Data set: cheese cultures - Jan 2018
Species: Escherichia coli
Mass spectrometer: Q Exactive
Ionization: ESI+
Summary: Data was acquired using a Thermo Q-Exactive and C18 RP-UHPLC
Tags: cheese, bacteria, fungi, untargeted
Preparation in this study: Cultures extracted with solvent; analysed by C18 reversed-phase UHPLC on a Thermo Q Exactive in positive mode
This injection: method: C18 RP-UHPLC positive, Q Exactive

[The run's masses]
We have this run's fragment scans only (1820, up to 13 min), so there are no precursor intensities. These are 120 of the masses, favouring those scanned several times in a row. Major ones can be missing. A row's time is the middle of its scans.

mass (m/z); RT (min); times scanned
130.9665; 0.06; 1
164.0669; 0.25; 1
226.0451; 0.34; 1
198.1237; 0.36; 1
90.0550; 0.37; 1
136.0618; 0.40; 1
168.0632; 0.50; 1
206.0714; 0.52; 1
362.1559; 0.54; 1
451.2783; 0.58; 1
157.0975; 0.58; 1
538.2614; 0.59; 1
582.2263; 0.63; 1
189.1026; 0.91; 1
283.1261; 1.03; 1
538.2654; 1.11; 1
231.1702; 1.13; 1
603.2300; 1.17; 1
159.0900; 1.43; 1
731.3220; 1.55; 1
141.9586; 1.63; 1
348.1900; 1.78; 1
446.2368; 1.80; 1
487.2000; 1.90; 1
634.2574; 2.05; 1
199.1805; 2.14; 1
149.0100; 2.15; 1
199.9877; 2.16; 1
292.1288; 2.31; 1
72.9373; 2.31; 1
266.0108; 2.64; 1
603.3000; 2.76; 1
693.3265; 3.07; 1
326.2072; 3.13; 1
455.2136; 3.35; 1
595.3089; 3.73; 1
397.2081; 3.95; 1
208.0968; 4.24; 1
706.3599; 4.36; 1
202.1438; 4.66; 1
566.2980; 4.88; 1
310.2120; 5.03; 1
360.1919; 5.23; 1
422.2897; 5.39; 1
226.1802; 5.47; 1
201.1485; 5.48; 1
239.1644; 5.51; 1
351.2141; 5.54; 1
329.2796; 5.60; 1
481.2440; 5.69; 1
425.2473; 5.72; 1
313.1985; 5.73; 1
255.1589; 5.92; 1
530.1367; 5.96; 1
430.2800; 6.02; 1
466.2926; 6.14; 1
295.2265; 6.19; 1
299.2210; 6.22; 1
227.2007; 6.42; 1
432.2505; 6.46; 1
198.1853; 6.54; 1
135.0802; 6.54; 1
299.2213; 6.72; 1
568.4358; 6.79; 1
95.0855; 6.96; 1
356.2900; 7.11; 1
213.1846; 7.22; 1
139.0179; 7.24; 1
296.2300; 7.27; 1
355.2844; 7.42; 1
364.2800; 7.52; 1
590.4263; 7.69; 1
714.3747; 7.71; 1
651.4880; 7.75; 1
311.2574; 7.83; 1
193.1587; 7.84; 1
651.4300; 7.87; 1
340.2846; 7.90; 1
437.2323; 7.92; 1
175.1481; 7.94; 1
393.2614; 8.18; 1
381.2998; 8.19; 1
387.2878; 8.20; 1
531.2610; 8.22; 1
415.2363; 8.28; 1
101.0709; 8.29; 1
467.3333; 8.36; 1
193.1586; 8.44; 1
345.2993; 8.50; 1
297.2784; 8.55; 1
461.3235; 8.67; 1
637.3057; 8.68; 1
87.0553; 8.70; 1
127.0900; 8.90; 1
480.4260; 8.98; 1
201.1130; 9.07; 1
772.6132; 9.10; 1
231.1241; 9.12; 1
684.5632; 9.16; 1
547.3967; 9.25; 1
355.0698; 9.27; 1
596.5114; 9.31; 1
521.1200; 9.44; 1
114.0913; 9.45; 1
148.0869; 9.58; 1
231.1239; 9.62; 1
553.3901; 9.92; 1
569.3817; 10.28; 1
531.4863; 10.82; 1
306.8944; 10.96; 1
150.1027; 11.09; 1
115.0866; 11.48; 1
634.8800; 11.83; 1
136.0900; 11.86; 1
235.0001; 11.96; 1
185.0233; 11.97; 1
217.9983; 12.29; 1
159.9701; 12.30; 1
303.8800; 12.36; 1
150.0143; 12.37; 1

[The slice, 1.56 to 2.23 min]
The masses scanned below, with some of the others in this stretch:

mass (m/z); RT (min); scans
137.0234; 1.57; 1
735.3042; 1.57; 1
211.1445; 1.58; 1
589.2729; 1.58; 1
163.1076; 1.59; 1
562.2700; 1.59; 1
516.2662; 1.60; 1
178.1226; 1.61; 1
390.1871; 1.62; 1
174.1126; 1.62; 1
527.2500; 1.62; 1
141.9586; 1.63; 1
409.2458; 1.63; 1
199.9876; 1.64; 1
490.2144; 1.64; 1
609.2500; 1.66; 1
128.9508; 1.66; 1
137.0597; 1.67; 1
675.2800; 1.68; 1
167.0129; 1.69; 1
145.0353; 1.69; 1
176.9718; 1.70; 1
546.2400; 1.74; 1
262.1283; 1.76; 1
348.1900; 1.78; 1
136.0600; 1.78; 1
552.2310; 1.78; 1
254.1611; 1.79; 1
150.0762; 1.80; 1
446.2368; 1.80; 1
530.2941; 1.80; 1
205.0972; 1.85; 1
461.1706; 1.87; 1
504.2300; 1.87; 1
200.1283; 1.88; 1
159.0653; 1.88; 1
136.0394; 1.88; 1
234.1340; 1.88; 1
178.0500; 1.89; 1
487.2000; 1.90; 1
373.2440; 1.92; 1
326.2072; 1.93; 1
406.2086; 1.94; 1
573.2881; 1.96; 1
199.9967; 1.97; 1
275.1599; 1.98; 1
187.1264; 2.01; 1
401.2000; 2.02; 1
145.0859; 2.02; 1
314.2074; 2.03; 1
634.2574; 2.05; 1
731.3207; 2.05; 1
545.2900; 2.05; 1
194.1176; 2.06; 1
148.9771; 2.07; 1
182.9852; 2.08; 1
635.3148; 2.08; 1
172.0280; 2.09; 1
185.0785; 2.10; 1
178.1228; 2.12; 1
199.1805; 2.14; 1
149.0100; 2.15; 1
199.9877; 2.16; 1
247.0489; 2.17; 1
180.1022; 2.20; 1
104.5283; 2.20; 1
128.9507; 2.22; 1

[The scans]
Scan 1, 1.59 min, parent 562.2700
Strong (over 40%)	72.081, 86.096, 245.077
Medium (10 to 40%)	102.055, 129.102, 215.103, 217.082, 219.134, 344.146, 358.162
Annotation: Likely formula C23H39N5O11 ([M+H]+, ion C23H40N5O11+). (p = 0.93).
Peaks: 72.081: C4H10N+; 86.096: C5H12N+; 102.055: C4H8NO2+; 129.102: C6H13N2O+; 215.103: C9H15N2O4+; 217.082: C8H13N2O5+; 219.134: C9H19N2O4+; 245.077: C9H13N2O6+; 344.146: C14H22N3O7+; 358.162: C15H24N3O7+

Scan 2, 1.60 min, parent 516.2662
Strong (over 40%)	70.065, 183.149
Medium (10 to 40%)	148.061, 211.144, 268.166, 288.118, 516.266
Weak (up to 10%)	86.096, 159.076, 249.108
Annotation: Likely formula C22H37N5O9 ([M+H]+, ion C22H38N5O9+). (p = 0.96). Likely class: Polypeptides.
Peaks: 70.065: C4H8N+; 86.096: C5H12N+; 148.061: C5H10NO4+; 159.076: C6H11N2O3+; 183.149: C10H19N2O+; 211.144: C11H19N2O2+; 268.166: C13H22N3O3+; 288.118: C11H18N3O6+; 516.266: precursor

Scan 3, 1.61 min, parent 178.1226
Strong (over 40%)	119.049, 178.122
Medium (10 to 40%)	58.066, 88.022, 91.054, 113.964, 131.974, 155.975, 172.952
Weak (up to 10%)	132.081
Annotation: The ion is C11H16NO+.

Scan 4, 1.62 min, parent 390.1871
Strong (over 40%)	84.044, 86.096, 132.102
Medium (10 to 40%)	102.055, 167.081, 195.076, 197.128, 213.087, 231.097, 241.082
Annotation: [M+H]+ of C16H27N3O8; a weak lead is Glu-Glu-Leu, CC(C)CC(NC(=O)C(CCC(=O)O)NC(=O)C(N)CCC(=O)O)C(=O)O or something close to it. (p = 0.52). Likely class: Polypeptides.
Peaks: 84.044: C4H6NO+; 86.096: C5H12N+; 102.055: C4H8NO2+; 132.102: C6H14NO2+; 167.081: C8H11N2O2+; 195.076: C9H11N2O3+; 197.128: C10H17N2O2+; 213.087: C9H13N2O4+; 231.097: C9H15N2O5+; 241.082: C10H13N2O5+
Possible structures for C16H27N3O8 [M+H]+ (probability): Glu-Glu-Leu, CC(C)CC(NC(=O)C(CCC(=O)O)NC(=O)C(N)CCC(=O)O)C(=O)O 34%; Glu-Glu-Ile, CCC(C)C(NC(=O)C(CCC(=O)O)NC(=O)C(N)CCC(=O)O)C(=O)O 10%; something else 56%

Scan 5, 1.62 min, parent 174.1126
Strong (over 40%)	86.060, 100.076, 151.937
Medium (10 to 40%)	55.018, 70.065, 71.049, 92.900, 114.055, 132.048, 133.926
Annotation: Likely formula C8H15NO3 ([M+H]+, ion C8H16NO3+). (p = 0.94).
Peaks: 55.018: C3H3O+; 70.065: C4H8N+; 71.049: C4H7O+; 86.060: C4H8NO+; 100.076: C5H10NO+; 114.055: C5H8NO2+

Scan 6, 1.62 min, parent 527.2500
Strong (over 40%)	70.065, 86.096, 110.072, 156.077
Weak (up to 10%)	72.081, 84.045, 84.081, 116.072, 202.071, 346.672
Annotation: Fragments with one fitting formula: 156.077 C6H10N3O2+, 86.096 C5H12N+, 84.081 C5H10N+, 84.045 C4H6NO+, 70.065 C4H8N+. Tentative formulas, best first: C27H35N4O7+ 0.14. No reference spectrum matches.

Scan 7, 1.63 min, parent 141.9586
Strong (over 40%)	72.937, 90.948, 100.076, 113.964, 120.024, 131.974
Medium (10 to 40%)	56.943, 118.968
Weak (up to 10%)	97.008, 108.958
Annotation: Reads as inorganic or metal-containing ion. (p = 0.80)

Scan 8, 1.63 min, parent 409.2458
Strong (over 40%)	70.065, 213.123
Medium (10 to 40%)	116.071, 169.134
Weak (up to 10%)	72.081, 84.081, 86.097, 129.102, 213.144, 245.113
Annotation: Likely formula C20H32N4O5 ([M+H]+, ion C20H33N4O5+). (p = 0.99). Likely class: Polypeptides.
Peaks: 70.065: C4H8N+; 72.081: C4H10N+; 86.097: C5H12N+; 116.071: C5H10NO2+; 129.102: C6H13N2O+; 169.134: C9H17N2O+; 213.123: C10H17N2O3+
Possible structures for C20H32N4O5 [M+H]+ (probability): CC(C)C(N)C(=O)N1CCCC1C(=O)N1CCCC1C(=O)N1CCCC1C(=O)O (in silico) 8%; CC(C)C(NC(=O)C1CCCN1)C(=O)N1CCCC1C(=O)N1CCCC1C(=O)O (in silico) 7%; something else 85%

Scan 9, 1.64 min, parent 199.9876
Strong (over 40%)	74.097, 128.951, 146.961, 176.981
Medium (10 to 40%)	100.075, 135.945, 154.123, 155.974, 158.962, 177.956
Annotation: Reads as inorganic or metal-containing ion. (p = 0.80)

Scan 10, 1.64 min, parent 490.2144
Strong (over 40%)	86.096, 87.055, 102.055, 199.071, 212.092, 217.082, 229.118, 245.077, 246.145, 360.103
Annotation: Likely formula C19H31N5O10 ([M+H]+, ion C19H32N5O10+). (p = 0.99). Likely class: Polypeptides.
Peaks: 86.096: C5H12N+; 87.055: C3H7N2O+; 102.055: C4H8NO2+; 199.071: C8H11N2O4+; 212.092: C10H14NO4+; 217.082: C8H13N2O5+; 229.118: C10H17N2O4+; 245.077: C9H13N2O6+; 246.145: C10H20N3O4+; 360.103: C13H18N3O9+

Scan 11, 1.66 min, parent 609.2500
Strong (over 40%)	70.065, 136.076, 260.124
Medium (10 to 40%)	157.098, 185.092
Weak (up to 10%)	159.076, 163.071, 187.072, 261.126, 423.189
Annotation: Likely formula C26H36N6O11 ([M+H]+, ion C26H37N6O11+). (p = 0.96). Likely class: Polypeptides.
Peaks: 70.065: C4H8N+; 136.076: C8H10NO+; 157.098: C7H13N2O2+; 159.076: C6H11N2O3+; 163.071: C5H11N2O4+; 185.092: C8H13N2O3+; 260.124: C10H18N3O5+

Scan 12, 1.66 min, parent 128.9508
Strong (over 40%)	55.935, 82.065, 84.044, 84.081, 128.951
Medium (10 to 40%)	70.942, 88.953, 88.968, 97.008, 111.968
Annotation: Reads as iron adduct ion (FeC2H3NO2+). This scan alone may not settle the call. (p = 0.95)

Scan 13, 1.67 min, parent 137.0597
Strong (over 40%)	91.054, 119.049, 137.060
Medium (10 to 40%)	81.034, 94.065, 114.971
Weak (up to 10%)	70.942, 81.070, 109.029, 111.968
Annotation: Tentatively Phenylacetic acid, O=C(O)Cc1ccccc1 (C8H8O2, [M+H]+). (p = 0.66).
Peaks: 81.034: C5H5O+; 81.070: C6H9+; 91.054: C7H7+; 109.029: C6H5O2+; 119.049: C8H7O+; 137.060: precursor
Possible structures for C8H8O2 [M+H]+ (probability): Phenylacetic acid, O=C(O)Cc1ccccc1 66%; 2'-Hydroxyacetophenone, CC(=O)c1ccccc1O 5%; 3,4-Dihydroxystyrene, C=Cc1ccc(O)c(O)c1 4%; something else 25%

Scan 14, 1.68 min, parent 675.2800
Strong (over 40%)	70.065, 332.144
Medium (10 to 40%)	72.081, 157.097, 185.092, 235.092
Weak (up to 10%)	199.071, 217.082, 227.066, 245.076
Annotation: Likely formula C27H42N6O14 ([M+H]+, ion C27H43N6O14+). (p = 0.91).
Peaks: 70.065: C4H8N+; 72.081: C4H10N+; 157.097: C7H13N2O2+; 185.092: C8H13N2O3+; 199.071: C8H11N2O4+; 217.082: C8H13N2O5+; 227.066: C9H11N2O5+; 235.092: C8H15N2O6+; 245.076: C9H13N2O6+
Possible structures for C27H42N6O14 [M+H]+ (probability): CC(C)C(NC(=O)C(CC(=O)O)NC(=O)C(N)CCC(=O)O)C(=O)N1CCCC1C(=O)NC(CO)C(=O)NC(CCC(=O)O)C(=O)O (in silico) 10%; something else 90%

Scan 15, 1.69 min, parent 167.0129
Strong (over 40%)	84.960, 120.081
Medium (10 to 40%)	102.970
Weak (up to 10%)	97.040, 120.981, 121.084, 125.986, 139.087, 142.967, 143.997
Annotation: Reads as calcium adduct ion (CaC5H7N2O2+). (p = 0.86)

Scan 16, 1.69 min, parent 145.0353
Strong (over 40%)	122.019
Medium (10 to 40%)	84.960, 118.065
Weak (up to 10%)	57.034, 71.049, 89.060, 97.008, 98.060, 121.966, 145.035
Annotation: Fragments with one fitting formula: 71.049 C4H7O+. No confident formula. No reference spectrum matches.

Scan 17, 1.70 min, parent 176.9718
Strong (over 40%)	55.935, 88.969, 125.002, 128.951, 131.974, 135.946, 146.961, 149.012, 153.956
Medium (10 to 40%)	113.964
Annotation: Reads as inorganic or metal-containing ion. (p = 0.80)

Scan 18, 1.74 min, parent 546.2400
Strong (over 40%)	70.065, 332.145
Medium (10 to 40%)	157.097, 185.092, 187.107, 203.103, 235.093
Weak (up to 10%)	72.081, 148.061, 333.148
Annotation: Ion formula probably C22H36N5O11+. This spectrum alone may not be enough to confirm it. (p = 0.58).
Peaks: 70.065: C4H8N+; 72.081: C4H10N+; 148.061: C5H10NO4+; 157.097: C7H13N2O2+; 185.092: C8H13N2O3+; 187.107: C8H15N2O3+; 203.103: C8H15N2O4+; 235.093: C8H15N2O6+; 332.145: C13H22N3O7+
Possible structures for C22H35N5O11 [M+H]+ (probability): CC(C)C(NC(=O)C(N)CC(=O)O)C(=O)N1CCCC1C(=O)NC(CO)C(=O)NC(CCC(=O)O)C(=O)O (in silico) 12%; something else 88%

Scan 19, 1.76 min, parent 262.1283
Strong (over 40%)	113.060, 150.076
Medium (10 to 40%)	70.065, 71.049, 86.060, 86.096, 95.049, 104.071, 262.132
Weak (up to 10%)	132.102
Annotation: Formula only (level 4): C11H19NO6, [M+H]+.
Peaks: 70.065: C4H8N+; 71.049: C4H7O+; 86.060: C4H8NO+; 86.096: C5H12N+; 95.049: C6H7O+; 104.071: C4H10NO2+; 113.060: C6H9O2+; 132.102: C6H14NO2+; 150.076: C5H12NO4+

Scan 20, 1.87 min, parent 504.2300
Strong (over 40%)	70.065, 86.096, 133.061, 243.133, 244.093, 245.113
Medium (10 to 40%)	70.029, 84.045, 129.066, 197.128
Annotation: Likely formula C20H33N5O10 ([M+H]+, ion C20H34N5O10+). (p = 0.95).
Peaks: 70.029: C3H4NO+; 70.065: C4H8N+; 84.045: C4H6NO+; 86.096: C5H12N+; 129.066: C5H9N2O2+; 133.061: C4H9N2O3+; 197.128: C10H17N2O2+; 243.133: C11H19N2O4+; 244.093: C9H14N3O5+; 245.113: C10H17N2O5+

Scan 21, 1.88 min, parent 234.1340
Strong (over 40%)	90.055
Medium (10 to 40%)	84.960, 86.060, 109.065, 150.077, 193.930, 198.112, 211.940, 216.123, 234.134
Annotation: Likely formula C10H19NO5 ([M+H]+, ion C10H20NO5+). (p = 0.98).
Peaks: 86.060: C4H8NO+; 90.055: C3H8NO2+; 109.065: C7H9O+; 198.112: C10H16NO3+; 216.123: C10H18NO4+; 234.134: precursor
Possible structures for C10H19NO5 [M+H]+ (probability): CC(O)C(C)(C)C(O)C(=O)NCCC(=O)O 17%; something else 83%

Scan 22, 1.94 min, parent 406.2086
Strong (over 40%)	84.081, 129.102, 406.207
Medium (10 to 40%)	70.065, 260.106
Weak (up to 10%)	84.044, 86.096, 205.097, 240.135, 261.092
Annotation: Fragments with one fitting formula: 129.102 C6H13N2O+, 86.096 C5H12N+, 84.081 C5H10N+, 84.044 C4H6NO+, 70.065 C4H8N+. Tentative formulas, best first: C19H28N5O5+ 0.35. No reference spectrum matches.

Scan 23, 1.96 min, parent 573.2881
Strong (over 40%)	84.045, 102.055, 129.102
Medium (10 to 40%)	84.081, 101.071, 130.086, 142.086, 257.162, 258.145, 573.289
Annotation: Fragments with one fitting formula: 142.086 C7H12NO2+, 129.102 C6H13N2O+, 102.055 C4H8NO2+, 101.071 C4H9N2O+, 84.081 C5H10N+, 84.045 C4H6NO+. Tentative formulas, best first: C24H41N6O10+ 0.17. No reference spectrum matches.

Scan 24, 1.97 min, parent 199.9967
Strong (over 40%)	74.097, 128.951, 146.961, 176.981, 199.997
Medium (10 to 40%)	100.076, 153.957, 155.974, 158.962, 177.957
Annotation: Reads as inorganic or metal-containing ion. (p = 0.80)

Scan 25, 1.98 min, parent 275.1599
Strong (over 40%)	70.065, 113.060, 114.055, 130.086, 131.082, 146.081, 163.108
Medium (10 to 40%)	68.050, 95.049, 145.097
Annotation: Likely formula C12H22N2O5 ([M+H]+, ion C12H23N2O5+). (p = 0.97).
Peaks: 68.050: C4H6N+; 70.065: C4H8N+; 95.049: C6H7O+; 113.060: C6H9O2+; 114.055: C5H8NO2+; 130.086: C6H12NO2+; 131.082: C5H11N2O2+; 145.097: C6H13N2O2+; 146.081: C6H12NO3+; 163.108: C6H15N2O3+
Possible structures for C12H22N2O5 [M+H]+ (probability): COC(=O)C(N)CCCN(O)C(=O)C=C(C)CCO (in silico) 19%; something else 81%

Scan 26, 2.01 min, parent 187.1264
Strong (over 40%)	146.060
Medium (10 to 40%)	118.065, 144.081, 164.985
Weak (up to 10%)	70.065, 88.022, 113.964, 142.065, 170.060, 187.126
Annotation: Ion formula probably C9H19N2S+. This scan alone may not settle the call. Much of the strong signal is not assigned to this ion.

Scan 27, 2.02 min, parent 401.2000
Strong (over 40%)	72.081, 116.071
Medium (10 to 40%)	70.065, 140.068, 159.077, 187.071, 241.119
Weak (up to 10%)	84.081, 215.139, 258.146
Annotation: Fragments with one fitting formula: 159.077 C6H11N2O3+, 116.071 C5H10NO2+, 84.081 C5H10N+, 72.081 C4H10N+, 70.065 C4H8N+. No confident formula. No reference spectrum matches.

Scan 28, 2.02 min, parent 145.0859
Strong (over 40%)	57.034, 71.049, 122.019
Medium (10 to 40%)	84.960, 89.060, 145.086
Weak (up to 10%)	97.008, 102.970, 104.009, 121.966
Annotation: The ion is C7H13O3+. (p = 0.94).
Peaks: 57.034: C3H5O+; 71.049: C4H7O+; 89.060: C4H9O2+; 145.086: precursor
Possible structures for C7H14O4 [M+H-H2O]+ (probability): 1-butyrylglycerol, CCCC(=O)OCC(O)CO 46%; 3,3-dihydroxypropyl butanoate, CCCC(=O)OCCC(O)O 4%; 2,3-dihydroxypropyl 2-methylpropanoate, CC(C)C(=O)OCC(O)CO 3%; something else 47%

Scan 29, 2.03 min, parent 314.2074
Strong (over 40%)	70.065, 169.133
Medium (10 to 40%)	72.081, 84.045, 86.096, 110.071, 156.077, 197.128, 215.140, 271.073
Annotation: Likely formula C15H27N3O4 ([M+H]+, ion C15H28N3O4+). (p = 0.95).
Peaks: 70.065: C4H8N+; 72.081: C4H10N+; 84.045: C4H6NO+; 86.096: C5H12N+; 110.071: C5H8N3+; 156.077: C6H10N3O2+; 169.133: C9H17N2O+; 197.128: C10H17N2O2+; 215.140: C10H19N2O3+
Possible structures for C15H27N3O4 [M+H]+ (probability): Val-Pro-Val, CC(C)C(N)C(=O)N1CCCC1C(=O)NC(C(=O)O)C(C)C 22%; Pro-Val-Val, CC(C)C(NC(=O)C(NC(=O)C1CCCN1)C(C)C)C(=O)O 8%; Val-Val-Pro, CC(C)C(N)C(=O)NC(C(=O)N1CCCC1C(=O)O)C(C)C 6%; something else 64%

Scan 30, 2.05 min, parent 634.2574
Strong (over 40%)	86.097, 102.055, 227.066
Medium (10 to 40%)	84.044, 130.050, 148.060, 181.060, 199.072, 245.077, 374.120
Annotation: Likely formula C25H39N5O14 ([M+H]+, ion C25H40N5O14+). (p = 0.92).
Peaks: 84.044: C4H6NO+; 86.097: C5H12N+; 102.055: C4H8NO2+; 130.050: C5H8NO3+; 148.060: C5H10NO4+; 181.060: C8H9N2O3+; 199.072: C8H11N2O4+; 227.066: C9H11N2O5+; 245.077: C9H13N2O6+; 374.120: C14H20N3O9+
Possible structures for C25H39N5O14 [M+H]+ (probability): CC(C)CC(NC(=O)C(CCC(=O)O)NC(=O)C(CC(=O)O)NC(=O)C(N)CCC(=O)O)C(=O)NC(CCC(=O)O)C(=O)O (in silico) 12%; CC(C)CC(NC(=O)C(CCC(=O)O)NC(=O)C(CCC(=O)O)NC(=O)C(CCC(=O)O)NC(=O)C(N)CC(=O)O)C(=O)O 4%; something else 84%

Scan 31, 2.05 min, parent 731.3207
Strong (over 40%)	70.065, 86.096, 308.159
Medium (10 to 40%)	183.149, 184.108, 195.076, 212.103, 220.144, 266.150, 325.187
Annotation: Fragments with one fitting formula: 86.096 C5H12N+, 70.065 C4H8N+. No confident formula. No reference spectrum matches.

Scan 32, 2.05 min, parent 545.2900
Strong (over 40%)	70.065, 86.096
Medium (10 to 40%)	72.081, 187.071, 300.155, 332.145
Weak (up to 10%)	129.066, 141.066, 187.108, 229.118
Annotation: Fragments with one fitting formula: 141.066 C6H9N2O2+, 129.066 C5H9N2O2+, 86.096 C5H12N+, 72.081 C4H10N+, 70.065 C4H8N+. No confident formula. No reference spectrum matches.

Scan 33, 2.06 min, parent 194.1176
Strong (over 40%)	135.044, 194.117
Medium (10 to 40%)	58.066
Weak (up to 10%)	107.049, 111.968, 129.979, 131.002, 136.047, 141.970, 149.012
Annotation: Likely formula C11H16NO2 ([M]+, ion C11H16NO2+). (p = 0.87).
Peaks: 58.066: C3H8N+; 107.049: C7H7O+; 135.044: C8H7O2+; 194.117: precursor
Possible structures for C11H16NO2 [M]+ (probability): (4-carboxyphenyl)methyl-trimethylazanium, C[N+](C)(C)Cc1ccc(C(=O)O)cc1 57%; (3-carboxyphenyl)methyl-trimethylazanium, C[N+](C)(C)Cc1cccc(C(=O)O)c1 6%; something else 37%

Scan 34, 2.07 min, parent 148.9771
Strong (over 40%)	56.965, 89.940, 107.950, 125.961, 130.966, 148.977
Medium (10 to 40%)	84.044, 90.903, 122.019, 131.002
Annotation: Reads as inorganic or metal-containing ion. (p = 0.80)

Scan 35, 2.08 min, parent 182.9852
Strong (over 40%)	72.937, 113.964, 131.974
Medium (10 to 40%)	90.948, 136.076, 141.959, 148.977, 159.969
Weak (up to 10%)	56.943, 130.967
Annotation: Reads as inorganic or metal-containing ion. (p = 0.80)

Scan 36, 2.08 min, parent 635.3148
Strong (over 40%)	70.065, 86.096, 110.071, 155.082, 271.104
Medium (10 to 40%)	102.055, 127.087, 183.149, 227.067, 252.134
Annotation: Likely formula C28H42N8O9 ([M+H]+, ion C28H43N8O9+). (p = 0.94). Likely class: Polypeptides.
Peaks: 70.065: C4H8N+; 86.096: C5H12N+; 102.055: C4H8NO2+; 110.071: C5H8N3+; 127.087: C6H11N2O+; 155.082: C7H11N2O2+; 183.149: C10H19N2O+; 252.134: C12H18N3O3+

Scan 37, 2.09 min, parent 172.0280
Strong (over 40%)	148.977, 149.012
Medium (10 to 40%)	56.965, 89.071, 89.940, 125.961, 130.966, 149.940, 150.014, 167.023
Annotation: Reads as inorganic or metal-containing ion. (p = 0.80)

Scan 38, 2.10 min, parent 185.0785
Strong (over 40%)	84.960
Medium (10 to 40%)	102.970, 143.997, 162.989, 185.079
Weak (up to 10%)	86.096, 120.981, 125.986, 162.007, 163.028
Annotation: Ion formula probably C7H14NaO4+. This spectrum alone may not be enough to confirm it. Much of the strong signal is not assigned to this ion.

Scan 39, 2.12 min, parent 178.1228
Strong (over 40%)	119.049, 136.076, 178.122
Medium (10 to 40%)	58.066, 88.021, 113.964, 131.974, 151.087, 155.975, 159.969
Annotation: The ion is C11H16NO+.

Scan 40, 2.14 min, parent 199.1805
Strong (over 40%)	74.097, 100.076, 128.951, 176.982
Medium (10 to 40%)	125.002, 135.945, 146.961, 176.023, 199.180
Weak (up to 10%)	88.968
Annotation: Likely formula C11H22N2O ([M+H]+, ion C11H23N2O+). Much of the strong signal is not assigned to this ion.

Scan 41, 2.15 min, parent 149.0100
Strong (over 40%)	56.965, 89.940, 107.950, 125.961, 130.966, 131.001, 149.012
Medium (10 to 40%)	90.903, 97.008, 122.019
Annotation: No confident formula. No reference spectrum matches.

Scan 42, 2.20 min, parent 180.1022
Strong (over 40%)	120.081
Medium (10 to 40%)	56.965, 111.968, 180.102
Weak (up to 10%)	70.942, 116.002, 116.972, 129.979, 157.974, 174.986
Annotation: [M+H]+ of C10H13NO2: Methyl l-phenylalaninate, COC(=O)C(N)Cc1ccccc1. (p = 0.92). Likely class: Carboxylic acids and derivatives.
Peaks: 120.081: C8H10N+ phenylalanine immonium; 180.102: precursor
Possible structures for C10H13NO2 [M+H]+ (probability): Methyl l-phenylalaninate, COC(=O)C(N)Cc1ccccc1 92%; something else 8%

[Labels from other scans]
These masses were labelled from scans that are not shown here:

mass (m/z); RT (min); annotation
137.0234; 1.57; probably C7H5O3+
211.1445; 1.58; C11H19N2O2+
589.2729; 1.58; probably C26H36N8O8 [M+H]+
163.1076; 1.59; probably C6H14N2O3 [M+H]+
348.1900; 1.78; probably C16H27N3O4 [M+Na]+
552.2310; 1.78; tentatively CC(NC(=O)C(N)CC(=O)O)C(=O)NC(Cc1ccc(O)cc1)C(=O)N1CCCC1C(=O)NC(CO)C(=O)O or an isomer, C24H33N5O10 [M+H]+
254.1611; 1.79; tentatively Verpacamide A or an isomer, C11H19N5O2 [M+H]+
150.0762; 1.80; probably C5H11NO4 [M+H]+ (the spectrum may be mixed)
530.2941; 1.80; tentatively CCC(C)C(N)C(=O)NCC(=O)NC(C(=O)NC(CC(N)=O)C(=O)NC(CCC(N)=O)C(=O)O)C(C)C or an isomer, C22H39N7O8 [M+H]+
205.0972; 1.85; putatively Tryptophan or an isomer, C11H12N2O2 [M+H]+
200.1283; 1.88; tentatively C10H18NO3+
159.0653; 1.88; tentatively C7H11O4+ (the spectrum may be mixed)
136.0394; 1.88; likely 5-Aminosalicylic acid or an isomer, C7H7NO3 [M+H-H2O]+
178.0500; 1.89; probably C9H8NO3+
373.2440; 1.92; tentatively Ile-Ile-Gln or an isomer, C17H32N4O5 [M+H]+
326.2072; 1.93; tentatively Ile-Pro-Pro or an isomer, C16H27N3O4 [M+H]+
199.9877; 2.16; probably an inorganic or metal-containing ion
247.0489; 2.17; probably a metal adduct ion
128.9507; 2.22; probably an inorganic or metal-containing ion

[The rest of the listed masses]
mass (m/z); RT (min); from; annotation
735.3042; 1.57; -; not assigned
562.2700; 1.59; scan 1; probably C23H39N5O11 [M+H]+
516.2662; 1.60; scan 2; probably C22H37N5O9 [M+H]+
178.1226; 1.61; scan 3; probably C11H16NO+
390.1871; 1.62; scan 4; tentatively Glu-Glu-Leu or an isomer, C16H27N3O8 [M+H]+
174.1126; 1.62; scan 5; probably C8H15NO3 [M+H]+
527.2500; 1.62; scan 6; not assigned
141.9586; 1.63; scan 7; probably an inorganic or metal-containing ion
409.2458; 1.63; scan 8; probably C20H32N4O5 [M+H]+
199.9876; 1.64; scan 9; probably an inorganic or metal-containing ion
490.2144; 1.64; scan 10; probably C19H31N5O10 [M+H]+
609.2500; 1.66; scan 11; probably C26H36N6O11 [M+H]+
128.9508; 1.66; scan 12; probably an iron adduct ion
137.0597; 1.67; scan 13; tentatively Phenylacetic acid, C8H8O2 [M+H]+
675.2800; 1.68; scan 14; probably C27H42N6O14 [M+H]+
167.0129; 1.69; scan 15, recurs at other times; probably a calcium adduct ion (perhaps background, or a peak's tail)
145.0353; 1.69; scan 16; not assigned
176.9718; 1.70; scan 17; probably an inorganic or metal-containing ion
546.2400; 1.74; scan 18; tentatively C22H36N5O11+
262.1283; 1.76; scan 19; probably C11H19NO6 [M+H]+
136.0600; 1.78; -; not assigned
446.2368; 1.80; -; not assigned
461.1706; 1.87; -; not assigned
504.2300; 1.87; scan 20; probably C20H33N5O10 [M+H]+
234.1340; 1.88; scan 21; probably C10H19NO5 [M+H]+
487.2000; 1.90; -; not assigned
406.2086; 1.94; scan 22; not assigned
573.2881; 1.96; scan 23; not assigned
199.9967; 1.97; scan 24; probably an inorganic or metal-containing ion
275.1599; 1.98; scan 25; probably C12H22N2O5 [M+H]+
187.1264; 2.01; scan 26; tentatively C9H19N2S+ (the spectrum may be mixed)
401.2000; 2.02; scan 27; not assigned
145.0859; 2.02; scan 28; C7H13O3+
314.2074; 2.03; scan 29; probably C15H27N3O4 [M+H]+
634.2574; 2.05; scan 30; probably C25H39N5O14 [M+H]+
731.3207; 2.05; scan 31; not assigned
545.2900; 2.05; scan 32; not assigned
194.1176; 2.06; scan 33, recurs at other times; probably C11H16NO2 [M]+ (perhaps background, or a peak's tail)
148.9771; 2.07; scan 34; probably an inorganic or metal-containing ion
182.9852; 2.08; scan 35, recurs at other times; probably an inorganic or metal-containing ion (perhaps background, or a peak's tail)
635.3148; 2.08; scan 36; probably C28H42N8O9 [M+H]+
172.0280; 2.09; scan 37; probably an inorganic or metal-containing ion
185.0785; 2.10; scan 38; tentatively C7H14NaO4+ (the spectrum may be mixed)
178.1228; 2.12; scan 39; probably C11H16NO+
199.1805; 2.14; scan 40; probably C11H22N2O [M+H]+ (the spectrum may be mixed)
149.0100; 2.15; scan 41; not assigned
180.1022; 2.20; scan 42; Methyl l-phenylalaninate, C10H13NO2 [M+H]+
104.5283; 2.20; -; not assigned